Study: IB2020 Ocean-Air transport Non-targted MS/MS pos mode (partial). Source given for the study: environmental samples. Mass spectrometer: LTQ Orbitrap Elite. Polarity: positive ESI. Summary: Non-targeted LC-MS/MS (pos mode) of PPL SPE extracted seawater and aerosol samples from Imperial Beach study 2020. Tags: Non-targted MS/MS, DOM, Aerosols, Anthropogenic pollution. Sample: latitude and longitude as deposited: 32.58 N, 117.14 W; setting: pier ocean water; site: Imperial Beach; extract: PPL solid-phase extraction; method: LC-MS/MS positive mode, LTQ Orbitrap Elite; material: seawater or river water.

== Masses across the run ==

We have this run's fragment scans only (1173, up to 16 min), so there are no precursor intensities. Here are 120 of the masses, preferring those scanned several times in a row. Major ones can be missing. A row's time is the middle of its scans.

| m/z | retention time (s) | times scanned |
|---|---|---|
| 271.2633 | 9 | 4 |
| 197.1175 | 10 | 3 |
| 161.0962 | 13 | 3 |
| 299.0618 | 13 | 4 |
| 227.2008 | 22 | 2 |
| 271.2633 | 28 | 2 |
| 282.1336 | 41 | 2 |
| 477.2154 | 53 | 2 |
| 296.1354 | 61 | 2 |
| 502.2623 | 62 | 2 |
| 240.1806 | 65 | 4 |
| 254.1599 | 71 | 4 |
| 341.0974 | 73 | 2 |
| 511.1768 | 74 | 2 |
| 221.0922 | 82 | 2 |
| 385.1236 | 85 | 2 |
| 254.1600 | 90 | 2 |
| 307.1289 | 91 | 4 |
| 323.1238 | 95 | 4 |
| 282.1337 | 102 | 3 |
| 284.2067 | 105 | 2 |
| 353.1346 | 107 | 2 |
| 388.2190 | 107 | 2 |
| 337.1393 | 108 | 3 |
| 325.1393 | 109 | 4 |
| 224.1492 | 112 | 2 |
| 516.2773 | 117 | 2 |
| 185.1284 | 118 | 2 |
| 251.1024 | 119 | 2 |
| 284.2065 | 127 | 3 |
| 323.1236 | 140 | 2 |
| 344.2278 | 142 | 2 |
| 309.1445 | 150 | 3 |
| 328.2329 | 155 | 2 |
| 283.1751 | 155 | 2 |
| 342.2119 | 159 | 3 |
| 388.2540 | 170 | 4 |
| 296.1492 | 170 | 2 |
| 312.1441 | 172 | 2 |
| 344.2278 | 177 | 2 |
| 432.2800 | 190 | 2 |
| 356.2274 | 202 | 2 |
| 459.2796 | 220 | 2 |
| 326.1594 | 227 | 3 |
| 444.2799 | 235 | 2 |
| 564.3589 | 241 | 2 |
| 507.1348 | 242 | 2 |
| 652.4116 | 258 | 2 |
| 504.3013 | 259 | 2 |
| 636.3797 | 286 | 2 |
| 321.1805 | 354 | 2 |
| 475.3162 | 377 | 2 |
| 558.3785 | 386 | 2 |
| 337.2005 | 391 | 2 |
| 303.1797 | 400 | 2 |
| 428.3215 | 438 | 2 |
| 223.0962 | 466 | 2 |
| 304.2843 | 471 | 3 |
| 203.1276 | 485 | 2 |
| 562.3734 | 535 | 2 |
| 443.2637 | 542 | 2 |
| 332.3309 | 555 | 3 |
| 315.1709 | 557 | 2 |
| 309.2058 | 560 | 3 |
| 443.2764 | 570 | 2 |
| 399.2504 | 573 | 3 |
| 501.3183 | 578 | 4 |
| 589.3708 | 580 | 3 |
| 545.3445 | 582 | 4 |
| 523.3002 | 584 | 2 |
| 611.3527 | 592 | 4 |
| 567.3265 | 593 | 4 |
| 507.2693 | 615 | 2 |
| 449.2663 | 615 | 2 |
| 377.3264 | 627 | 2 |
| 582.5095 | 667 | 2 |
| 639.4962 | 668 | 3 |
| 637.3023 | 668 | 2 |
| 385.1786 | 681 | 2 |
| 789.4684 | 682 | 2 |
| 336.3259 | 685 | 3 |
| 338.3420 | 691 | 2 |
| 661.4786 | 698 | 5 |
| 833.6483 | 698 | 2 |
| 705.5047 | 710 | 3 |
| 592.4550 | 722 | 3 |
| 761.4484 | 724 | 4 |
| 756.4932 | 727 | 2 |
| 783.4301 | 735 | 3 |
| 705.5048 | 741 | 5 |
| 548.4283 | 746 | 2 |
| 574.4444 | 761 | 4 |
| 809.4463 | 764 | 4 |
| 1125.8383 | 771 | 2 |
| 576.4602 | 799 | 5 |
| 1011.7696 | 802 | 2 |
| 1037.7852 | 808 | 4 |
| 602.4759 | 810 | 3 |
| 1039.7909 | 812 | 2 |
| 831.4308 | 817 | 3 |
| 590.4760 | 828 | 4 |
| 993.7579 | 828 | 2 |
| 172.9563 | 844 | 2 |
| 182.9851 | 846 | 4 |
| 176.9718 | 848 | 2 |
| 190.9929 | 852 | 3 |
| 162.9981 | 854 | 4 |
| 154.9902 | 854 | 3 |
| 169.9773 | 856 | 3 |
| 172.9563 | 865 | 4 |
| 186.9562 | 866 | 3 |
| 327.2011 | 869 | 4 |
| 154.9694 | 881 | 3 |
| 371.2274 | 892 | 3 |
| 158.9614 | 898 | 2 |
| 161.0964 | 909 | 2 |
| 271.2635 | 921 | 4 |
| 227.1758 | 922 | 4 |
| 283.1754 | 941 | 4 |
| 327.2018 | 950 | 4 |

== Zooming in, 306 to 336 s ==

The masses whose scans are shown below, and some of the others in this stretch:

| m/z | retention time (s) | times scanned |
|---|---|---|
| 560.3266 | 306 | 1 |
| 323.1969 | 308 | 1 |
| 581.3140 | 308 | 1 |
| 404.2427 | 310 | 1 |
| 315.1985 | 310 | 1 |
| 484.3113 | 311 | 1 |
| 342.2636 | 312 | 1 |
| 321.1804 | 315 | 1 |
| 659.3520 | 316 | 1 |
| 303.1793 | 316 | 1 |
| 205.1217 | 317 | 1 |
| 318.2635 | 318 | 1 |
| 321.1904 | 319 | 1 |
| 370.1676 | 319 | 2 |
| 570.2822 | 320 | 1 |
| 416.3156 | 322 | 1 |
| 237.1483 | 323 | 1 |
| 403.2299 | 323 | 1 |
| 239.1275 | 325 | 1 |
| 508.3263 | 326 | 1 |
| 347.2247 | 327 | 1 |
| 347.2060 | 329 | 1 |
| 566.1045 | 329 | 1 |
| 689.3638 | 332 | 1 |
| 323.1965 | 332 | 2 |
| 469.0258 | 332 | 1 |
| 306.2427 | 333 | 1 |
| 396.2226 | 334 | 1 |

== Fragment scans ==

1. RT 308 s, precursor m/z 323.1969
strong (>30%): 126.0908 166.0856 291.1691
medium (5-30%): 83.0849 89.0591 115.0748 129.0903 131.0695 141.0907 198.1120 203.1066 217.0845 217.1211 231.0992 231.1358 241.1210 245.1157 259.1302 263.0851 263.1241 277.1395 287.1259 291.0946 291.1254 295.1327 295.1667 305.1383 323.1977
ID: Composition C17H27N2O4+; not identified further. A better scan would help confirm this. (p = 0.94).
Annotated peaks:
  m/z 83.0849 C6H11+
  m/z 115.0748 C6H11O2+
  m/z 126.0908 C7H12NO+
  m/z 129.0903 C7H13O2+
  m/z 131.0695 C6H11O3+
  m/z 141.0907 C8H13O2+
  m/z 166.0856 C9H12NO2+
  m/z 198.1120 C10H16NO3+
  m/z 203.1066 C13H15O2+
  m/z 217.1211 C14H17O2+
  m/z 241.1210 C16H17O2+
  m/z 245.1157 C15H17O3+
  m/z 291.1691 C16H23N2O3+
  m/z 323.1977 C17H27N2O4+ (precursor)

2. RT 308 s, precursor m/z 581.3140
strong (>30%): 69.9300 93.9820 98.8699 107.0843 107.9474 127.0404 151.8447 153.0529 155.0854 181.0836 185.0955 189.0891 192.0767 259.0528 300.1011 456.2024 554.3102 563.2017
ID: Composition C25H50NaO13+; not identified further. Another ion of the same compound would help confirm this.

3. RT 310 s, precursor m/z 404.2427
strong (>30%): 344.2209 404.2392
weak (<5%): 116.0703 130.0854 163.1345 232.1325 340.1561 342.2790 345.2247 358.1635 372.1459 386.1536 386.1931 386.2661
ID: Tentative composition C23H34NO5+. (p = 0.68).
Annotated peaks:
  m/z 344.2209 C21H30NO3+
  m/z 404.2392 C23H34NO5+ (precursor)

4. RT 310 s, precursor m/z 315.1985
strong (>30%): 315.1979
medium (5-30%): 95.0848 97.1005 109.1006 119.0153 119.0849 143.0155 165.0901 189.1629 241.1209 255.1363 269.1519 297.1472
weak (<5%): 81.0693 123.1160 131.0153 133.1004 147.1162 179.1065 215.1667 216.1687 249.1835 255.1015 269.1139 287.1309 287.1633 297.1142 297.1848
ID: Small ions: 123.1160 C9H15+, 109.1006 C8H13+, 97.1005 C7H13+, 95.0848 C7H11+, 81.0693 C6H9+.

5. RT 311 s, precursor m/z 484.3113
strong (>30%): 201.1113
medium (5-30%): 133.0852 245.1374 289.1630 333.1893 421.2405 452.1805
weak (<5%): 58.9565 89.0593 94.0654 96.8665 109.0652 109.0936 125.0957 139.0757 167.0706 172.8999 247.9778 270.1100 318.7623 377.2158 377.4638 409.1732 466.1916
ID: Tentative composition C22H46NO10+. A better scan would help confirm this. (p = 0.76).
Annotated peaks:
  m/z 133.0852 C6H13O3+
  m/z 201.1113 C10H17O4+
  m/z 245.1374 C12H21O5+
  m/z 421.2405 C20H37O9+

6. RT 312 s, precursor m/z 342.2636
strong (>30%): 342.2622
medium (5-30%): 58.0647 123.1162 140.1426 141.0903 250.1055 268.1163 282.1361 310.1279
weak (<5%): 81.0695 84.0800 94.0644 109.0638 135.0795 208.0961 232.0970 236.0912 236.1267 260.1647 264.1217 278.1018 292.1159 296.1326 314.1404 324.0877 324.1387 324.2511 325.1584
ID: Tentative composition C19H36NO4+.

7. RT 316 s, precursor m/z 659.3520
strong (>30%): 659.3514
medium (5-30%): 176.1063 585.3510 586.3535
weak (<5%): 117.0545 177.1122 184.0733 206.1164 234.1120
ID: Precursor loses C2H2O3 to 585.3510. Small ions: 117.0545 C5H9O3+.

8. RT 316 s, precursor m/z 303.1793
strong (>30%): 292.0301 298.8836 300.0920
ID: Tentative composition C15H27O6+. A better scan would help confirm this.

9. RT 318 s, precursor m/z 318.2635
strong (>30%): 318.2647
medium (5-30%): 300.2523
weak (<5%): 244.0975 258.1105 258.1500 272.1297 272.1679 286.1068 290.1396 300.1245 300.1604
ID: Tentative formulas, best first: C17H36NO4+, score 0.53. The first would be C17H35NO4 as [M+H]+. Precursor loses H2O to 300.2523.

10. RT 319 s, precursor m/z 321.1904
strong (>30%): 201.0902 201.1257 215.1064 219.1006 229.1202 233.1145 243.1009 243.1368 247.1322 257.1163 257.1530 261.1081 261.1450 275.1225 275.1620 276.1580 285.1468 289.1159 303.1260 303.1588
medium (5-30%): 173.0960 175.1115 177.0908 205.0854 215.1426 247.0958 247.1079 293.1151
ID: Composition C15H29O7+; not identified further. Another ion of the same compound would help confirm this.

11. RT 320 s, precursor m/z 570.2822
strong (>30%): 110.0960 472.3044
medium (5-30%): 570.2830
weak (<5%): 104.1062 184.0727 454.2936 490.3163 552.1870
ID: Tentative formulas, best first: C30H45KNO7+, score 0.11. Precursor loses H3PO4 to 472.3044. Small ions: 110.0960 C7H12N+.

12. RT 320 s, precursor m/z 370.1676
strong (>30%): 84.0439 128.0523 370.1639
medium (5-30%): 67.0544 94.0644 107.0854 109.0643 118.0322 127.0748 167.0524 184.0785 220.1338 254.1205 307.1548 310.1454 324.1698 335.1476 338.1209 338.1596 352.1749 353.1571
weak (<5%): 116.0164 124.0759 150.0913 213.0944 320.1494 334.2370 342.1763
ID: Ion C18H28NO5S+, likely [M+H]+ of C18H27NO5S; structure open. (p = 0.81).
Annotated peaks:
  m/z 67.0544 C5H7+
  m/z 84.0439 C4H6NO+
  m/z 94.0644 C6H8N+
  m/z 107.0854 C8H11+
  m/z 109.0643 C7H9O+
  m/z 116.0164 C4H6NOS+
  m/z 118.0322 C4H8NOS+
  m/z 127.0748 C7H11O2+
  m/z 128.0523 C6H10NS+
  m/z 150.0913 C9H12NO+
  m/z 167.0524 C9H11OS+
  m/z 184.0785 C9H14NOS+
  m/z 213.0944 C11H17O2S+
  m/z 254.1205 C13H20NO2S+
  m/z 310.1454 C16H24NO3S+
  m/z 370.1639 C18H28NO5S+ (precursor)

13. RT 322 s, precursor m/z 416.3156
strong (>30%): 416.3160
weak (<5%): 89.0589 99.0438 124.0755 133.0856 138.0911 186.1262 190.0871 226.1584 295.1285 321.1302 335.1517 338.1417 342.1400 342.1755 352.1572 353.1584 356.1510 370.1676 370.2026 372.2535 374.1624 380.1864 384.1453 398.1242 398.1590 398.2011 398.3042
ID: Tentative composition C26H42NO3+.

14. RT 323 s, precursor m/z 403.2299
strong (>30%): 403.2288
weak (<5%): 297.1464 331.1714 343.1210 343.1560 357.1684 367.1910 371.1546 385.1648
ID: Tentative composition C18H36NaO8+. A better scan would help confirm this.

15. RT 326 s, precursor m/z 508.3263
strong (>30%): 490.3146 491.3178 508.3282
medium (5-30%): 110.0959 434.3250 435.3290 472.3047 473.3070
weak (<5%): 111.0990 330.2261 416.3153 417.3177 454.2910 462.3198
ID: Precursor loses H2O to 490.3146, C2H2O3 to 434.3250. Small ions: 110.0959 C7H12N+.

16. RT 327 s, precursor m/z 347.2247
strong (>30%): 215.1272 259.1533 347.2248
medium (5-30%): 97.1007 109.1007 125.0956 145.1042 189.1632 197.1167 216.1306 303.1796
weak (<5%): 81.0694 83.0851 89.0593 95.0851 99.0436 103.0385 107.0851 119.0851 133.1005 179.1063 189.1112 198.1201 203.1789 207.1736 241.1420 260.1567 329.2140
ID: Small ions: 125.0956 C8H13O+, 109.1007 C8H13+, 97.1007 C7H13+.

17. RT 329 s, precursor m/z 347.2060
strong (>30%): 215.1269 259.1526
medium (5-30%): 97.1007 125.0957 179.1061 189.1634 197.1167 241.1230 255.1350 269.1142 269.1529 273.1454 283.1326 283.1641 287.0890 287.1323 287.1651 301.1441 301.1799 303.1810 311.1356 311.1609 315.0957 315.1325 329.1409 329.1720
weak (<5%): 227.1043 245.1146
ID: Ion C17H31O7+, likely [M+H]+ of C17H30O7; structure open. (p = 0.75).
Annotated peaks:
  m/z 97.1007 C7H13+
  m/z 125.0957 C8H13O+
  m/z 179.1061 C11H15O2+
  m/z 189.1634 C14H21+
  m/z 197.1167 C11H17O3+
  m/z 215.1269 C11H19O4+
  m/z 259.1526 C13H23O5+
Possible structures (probability):
  35% 1,4,7,10,13-pentaoxacyclodocosane-14,22-dione, O=C1CCCCCCCC(=O)OCCOCCOCCOCCO1 as [M+H]+
  5% bis[2-(2-hydroxyethoxy)ethyl] nonanedioate, O=C(CCCCCCCC(=O)OCCOCCO)OCCOCCO as [M+H-H2O]+
  60% something else

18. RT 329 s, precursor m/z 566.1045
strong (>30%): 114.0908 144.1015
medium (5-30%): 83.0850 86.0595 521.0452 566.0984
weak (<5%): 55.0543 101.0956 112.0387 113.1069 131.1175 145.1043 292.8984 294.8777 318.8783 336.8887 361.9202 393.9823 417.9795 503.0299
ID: Small ions: 144.1015 C7H14NO2+, 114.0908 C6H12NO+, 86.0595 C4H8NO+, 83.0850 C6H11+.

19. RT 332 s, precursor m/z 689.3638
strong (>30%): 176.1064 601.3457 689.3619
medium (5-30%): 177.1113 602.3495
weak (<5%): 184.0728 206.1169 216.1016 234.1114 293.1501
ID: Tentative formulas, best first: C36H53N2O11+, score 0.30.

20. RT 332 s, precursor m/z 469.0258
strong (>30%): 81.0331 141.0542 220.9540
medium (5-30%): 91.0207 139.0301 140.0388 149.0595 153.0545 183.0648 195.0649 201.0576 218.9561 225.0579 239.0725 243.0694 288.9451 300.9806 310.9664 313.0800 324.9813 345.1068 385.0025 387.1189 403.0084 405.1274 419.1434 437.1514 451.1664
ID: Small ions: 153.0545 C8H9O3+, 141.0542 C7H9O3+, 81.0331 C5H5O+.

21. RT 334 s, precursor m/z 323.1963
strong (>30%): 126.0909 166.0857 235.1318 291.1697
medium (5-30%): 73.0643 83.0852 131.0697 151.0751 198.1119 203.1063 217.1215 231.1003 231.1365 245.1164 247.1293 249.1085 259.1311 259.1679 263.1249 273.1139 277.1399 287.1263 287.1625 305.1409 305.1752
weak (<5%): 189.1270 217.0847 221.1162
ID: Tentative composition C17H27N2O4+. (p = 0.59).
Annotated peaks:
  m/z 73.0643 C4H9O+
  m/z 83.0852 C6H11+
  m/z 126.0909 C7H12NO+
  m/z 131.0697 C6H11O3+
  m/z 151.0751 C9H11O2+
  m/z 166.0857 C9H12NO2+
  m/z 189.1270 C13H17O+
  m/z 198.1119 C10H16NO3+
  m/z 203.1063 C13H15O2+
  m/z 217.1215 C14H17O2+
  m/z 221.1162 C13H17O3+
  m/z 231.1003 C14H15O3+
  m/z 231.1365 C15H19O2+
  m/z 235.1318 C14H19O3+
  m/z 245.1164 C15H17O3+
  m/z 259.1311 C16H19O3+
  m/z 291.1697 C16H23N2O3+

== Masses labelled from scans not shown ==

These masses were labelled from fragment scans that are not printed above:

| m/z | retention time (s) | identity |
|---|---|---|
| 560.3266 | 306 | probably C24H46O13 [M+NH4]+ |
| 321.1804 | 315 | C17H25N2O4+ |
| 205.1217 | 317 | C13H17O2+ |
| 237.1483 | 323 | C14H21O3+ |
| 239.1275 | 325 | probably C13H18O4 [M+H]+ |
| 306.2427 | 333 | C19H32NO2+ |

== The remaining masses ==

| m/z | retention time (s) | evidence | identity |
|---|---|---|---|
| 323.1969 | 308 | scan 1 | probably C17H27N2O4+ |
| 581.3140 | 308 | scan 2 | probably C25H50NaO13+ |
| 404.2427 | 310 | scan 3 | tentatively C23H34NO5+ |
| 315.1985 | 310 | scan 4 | not assigned |
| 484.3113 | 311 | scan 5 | tentatively C22H46NO10+ |
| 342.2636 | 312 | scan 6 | tentatively C19H36NO4+ |
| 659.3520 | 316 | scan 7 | not assigned |
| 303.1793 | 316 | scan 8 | tentatively C15H27O6+ |
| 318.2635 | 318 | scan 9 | not assigned |
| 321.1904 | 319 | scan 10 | probably C15H29O7+ |
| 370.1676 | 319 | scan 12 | probably C18H27NO5S [M+H]+ |
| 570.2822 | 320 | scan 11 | not assigned |
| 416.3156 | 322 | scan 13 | tentatively C26H42NO3+ |
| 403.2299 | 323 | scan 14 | tentatively C18H36NaO8+ |
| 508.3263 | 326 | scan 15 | not assigned |
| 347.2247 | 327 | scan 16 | not assigned |
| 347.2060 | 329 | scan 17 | probably C17H30O7 [M+H]+ |
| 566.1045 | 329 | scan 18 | not assigned |
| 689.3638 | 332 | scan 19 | not assigned |
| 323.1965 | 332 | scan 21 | tentatively C17H27N2O4+ |
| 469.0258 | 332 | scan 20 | not assigned |
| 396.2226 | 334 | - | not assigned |